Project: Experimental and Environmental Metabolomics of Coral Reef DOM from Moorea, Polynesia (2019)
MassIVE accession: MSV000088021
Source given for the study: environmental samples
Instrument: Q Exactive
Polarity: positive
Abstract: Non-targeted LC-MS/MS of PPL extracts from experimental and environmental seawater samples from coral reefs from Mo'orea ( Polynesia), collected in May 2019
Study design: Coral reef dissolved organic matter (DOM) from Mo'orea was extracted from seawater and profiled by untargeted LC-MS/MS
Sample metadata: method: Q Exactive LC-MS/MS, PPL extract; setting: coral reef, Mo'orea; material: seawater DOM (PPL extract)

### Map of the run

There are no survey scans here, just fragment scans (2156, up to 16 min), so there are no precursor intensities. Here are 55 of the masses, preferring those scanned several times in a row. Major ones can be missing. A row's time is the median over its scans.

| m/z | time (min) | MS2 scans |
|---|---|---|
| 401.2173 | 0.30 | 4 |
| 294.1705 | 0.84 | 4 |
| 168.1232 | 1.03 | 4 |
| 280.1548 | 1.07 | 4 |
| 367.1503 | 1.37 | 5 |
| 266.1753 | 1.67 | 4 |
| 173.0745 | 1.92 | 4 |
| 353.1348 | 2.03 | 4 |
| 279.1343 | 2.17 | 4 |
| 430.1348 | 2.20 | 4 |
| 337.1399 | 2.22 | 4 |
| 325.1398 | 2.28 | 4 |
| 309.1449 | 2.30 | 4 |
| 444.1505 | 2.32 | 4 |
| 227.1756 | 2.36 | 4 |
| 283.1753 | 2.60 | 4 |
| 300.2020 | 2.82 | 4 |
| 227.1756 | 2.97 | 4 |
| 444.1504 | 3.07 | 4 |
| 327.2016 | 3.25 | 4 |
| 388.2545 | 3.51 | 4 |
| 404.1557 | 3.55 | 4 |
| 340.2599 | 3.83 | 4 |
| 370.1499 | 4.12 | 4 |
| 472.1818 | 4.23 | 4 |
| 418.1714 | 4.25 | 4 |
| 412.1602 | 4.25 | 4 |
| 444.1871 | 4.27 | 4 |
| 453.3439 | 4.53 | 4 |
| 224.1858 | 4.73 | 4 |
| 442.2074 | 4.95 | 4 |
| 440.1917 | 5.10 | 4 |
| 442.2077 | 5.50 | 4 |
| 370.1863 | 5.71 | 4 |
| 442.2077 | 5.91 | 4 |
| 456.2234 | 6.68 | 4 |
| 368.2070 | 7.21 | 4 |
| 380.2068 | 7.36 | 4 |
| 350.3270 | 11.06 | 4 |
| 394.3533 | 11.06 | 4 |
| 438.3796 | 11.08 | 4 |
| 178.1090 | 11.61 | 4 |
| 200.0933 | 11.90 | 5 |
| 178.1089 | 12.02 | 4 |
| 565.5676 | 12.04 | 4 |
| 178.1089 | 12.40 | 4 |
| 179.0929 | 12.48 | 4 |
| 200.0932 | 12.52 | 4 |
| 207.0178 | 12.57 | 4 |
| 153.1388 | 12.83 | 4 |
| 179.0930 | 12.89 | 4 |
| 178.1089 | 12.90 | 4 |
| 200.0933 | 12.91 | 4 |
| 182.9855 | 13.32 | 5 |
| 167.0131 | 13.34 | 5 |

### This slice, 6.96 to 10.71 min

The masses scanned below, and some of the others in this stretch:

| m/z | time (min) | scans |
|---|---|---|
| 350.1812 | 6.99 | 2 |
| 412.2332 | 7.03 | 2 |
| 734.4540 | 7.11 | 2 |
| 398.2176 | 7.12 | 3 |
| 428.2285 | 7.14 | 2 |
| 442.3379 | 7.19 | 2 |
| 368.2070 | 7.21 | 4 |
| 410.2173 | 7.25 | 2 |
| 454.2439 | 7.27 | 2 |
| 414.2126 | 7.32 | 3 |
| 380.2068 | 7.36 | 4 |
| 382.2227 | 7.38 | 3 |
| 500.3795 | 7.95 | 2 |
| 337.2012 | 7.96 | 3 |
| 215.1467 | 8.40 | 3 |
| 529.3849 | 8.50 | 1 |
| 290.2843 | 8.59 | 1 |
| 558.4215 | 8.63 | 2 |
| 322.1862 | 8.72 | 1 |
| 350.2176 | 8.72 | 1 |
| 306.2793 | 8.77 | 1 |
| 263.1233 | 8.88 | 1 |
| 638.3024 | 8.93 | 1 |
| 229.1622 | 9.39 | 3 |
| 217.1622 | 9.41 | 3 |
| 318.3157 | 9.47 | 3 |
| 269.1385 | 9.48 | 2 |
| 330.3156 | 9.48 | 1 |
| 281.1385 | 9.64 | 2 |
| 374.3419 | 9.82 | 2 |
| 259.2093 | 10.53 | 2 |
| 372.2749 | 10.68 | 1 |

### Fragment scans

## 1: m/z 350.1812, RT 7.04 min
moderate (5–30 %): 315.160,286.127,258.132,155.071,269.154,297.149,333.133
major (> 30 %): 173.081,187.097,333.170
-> Tentative composition C15H28NO8+.
Annotated peaks:
187.097 C9H15O4+
173.081 C8H13O4+
155.071 C8H11O3+

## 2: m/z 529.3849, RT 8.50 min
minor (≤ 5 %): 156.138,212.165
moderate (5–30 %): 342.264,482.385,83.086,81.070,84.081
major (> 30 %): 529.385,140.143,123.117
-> Tentative composition C28H53N2O7+.
Annotated peaks:
529.385 C28H53N2O7+ precursor
342.264 C19H36NO4+
212.165 C12H22NO2+
156.138 C9H18NO+
140.143 C9H18N+
123.117 C9H15+
84.081 C5H10N+
83.086 C6H11+
81.070 C6H9+

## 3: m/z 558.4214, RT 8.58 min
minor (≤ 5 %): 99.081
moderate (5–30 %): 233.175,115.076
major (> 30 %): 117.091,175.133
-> [M+NH4]+ of C27H56O10; best candidate, uncertain: PPG (9), CC(O)COC(C)COC(C)COC(C)COC(C)COC(C)COC(C)COC(C)COC(C)CO. Class: Organooxygen compounds.
Annotated peaks:
233.175 C12H25O4+
175.133 C9H19O3+
117.091 C6H13O2+
115.076 C6H11O2+
99.081 C6H11O+
Structure candidates for C27H56O10 [M+NH4]+, most likely first:
PPG (9), CC(O)COC(C)COC(C)COC(C)COC(C)COC(C)COC(C)COC(C)COC(C)CO 0.67
not listed 0.33

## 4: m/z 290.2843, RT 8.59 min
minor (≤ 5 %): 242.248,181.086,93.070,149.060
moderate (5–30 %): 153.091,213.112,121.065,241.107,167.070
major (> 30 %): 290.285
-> Tentative composition C20H36N+. This spectrum alone may not be enough to confirm it.

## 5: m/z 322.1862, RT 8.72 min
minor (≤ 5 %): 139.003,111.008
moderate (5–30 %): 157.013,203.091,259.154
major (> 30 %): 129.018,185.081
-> [M+NH4]+ of C14H24O7; a weak lead is 1,3-Dibutyl citrate, CCCCOC(=O)CC(O)(CC(=O)OCCCC)C(=O)O or something close to it. Class: Carboxylic acids and derivatives.
Annotated peaks:
259.154 C13H23O5+ loss of CH5NO2
203.091 C9H15O5+
157.013 C6H5O5+
129.018 C5H5O4+
111.008 C5H3O3+
Structure candidates for C14H24O7 [M+NH4]+, most likely first:
1,3-Dibutyl citrate, CCCCOC(=O)CC(O)(CC(=O)OCCCC)C(=O)O 0.28
5-butoxy-3-butoxycarbonyl-3-hydroxy-5-oxopentanoic acid, CCCCOC(=O)CC(O)(CC(=O)O)C(=O)OCCCC 0.09
not listed 0.63

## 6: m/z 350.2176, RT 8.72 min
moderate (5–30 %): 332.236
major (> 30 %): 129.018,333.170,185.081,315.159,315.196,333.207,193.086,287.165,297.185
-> The ion is C16H32NO7+. A better scan would help confirm this.

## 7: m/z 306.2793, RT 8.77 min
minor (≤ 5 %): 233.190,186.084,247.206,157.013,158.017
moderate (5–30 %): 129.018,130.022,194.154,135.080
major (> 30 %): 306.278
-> The ion is C20H36NO+. A better scan would help confirm this.

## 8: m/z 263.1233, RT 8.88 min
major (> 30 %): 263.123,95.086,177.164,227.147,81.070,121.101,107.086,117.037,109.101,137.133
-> Tentative composition C13H24ClOS+.
Annotated peaks:
263.123 C13H24ClOS+ precursor
227.147 C13H23OS+ loss of HCl
177.164 C13H21+
137.133 C10H17+
121.101 C9H13+
117.037 C5H9OS+
109.101 C8H13+
107.086 C8H11+
95.086 C7H11+
81.070 C6H9+

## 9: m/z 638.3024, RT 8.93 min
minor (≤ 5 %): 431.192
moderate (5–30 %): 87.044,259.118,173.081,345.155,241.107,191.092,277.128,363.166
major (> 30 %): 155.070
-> Likely CC(O)CC(=O)OC(C)CC(=O)OC(C)CC(=O)OC(C)CC(=O)OC(C)CC(=O)OC(C)CC(=O)OC(C)CC(=O)O (C28H44O15, [M+NH4]+). Class: Carboxylic acids and derivatives.
Annotated peaks:
431.192 C20H31O10+
363.166 C16H27O9+
345.155 C16H25O8+
277.128 C12H21O7+
259.118 C12H19O6+
241.107 C12H17O5+
191.092 C8H15O5+
173.081 C8H13O4+
155.070 C8H11O3+
87.044 C4H7O2+
Structure candidates for C28H44O15 [M+NH4]+, most likely first:
CC(O)CC(=O)OC(C)CC(=O)OC(C)CC(=O)OC(C)CC(=O)OC(C)CC(=O)OC(C)CC(=O)OC(C)CC(=O)O 0.75
not listed 0.25

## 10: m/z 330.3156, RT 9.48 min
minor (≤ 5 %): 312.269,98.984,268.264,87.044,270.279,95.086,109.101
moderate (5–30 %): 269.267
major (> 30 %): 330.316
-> Tentative composition C23H40N+. Another ion of the same compound would help confirm this.

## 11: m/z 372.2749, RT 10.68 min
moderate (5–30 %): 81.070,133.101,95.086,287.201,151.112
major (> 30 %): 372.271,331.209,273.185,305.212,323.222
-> C20H38NO5+; most likely C20H34O5 as [M+NH4]+. No structure assigned.
Annotated peaks:
372.271 C20H38NO5+ precursor
323.222 C19H31O4+
305.212 C19H29O3+
287.201 C19H27O2+
273.185 C18H25O2+
151.112 C10H15O+
133.101 C10H13+
95.086 C7H11+
81.070 C6H9+

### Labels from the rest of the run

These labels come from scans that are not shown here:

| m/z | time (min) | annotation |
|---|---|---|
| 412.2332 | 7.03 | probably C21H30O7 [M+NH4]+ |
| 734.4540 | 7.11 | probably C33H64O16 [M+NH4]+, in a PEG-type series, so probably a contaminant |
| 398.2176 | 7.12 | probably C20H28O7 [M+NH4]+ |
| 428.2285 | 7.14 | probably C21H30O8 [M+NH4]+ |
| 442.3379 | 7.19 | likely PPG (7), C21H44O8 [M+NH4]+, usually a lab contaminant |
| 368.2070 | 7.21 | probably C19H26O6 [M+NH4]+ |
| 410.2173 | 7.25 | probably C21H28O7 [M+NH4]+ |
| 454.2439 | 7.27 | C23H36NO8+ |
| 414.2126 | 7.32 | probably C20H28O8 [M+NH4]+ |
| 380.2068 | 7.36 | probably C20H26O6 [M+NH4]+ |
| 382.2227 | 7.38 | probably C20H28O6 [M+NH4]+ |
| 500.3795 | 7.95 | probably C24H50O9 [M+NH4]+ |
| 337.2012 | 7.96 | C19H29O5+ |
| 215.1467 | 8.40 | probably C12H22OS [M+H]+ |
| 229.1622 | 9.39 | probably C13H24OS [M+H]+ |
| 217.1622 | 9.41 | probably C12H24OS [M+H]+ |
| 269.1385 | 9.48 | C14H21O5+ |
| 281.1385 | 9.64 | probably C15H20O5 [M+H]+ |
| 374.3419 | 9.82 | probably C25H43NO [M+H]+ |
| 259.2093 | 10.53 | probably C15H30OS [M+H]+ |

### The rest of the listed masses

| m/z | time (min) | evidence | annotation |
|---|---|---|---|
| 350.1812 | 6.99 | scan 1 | tentatively C15H28NO8+ |
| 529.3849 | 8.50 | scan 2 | tentatively C28H53N2O7+ |
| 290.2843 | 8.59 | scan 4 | tentatively C20H36N+ |
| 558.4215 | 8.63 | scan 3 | tentatively PPG (9), C27H56O10 [M+NH4]+, usually a lab contaminant |
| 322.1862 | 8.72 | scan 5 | tentatively 1,3-Dibutyl citrate or an isomer, C14H24O7 [M+NH4]+, usually a lab contaminant |
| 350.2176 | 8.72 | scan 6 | probably C16H32NO7+ |
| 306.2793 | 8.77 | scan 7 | probably C20H36NO+ |
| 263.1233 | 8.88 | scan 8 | tentatively C13H24ClOS+ |
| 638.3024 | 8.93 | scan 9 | likely CC(O)CC(=O)OC(C)CC(=O)OC(C)CC(=O)OC(C)CC(=O)OC(C)CC(=O)OC(C)CC(=O)OC(C)CC(=O)O, C28H44O15 [M+NH4]+, usually a lab contaminant |
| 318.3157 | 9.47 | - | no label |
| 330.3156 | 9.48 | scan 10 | tentatively C23H40N+ |
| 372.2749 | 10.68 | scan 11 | probably C20H34O5 [M+NH4]+ |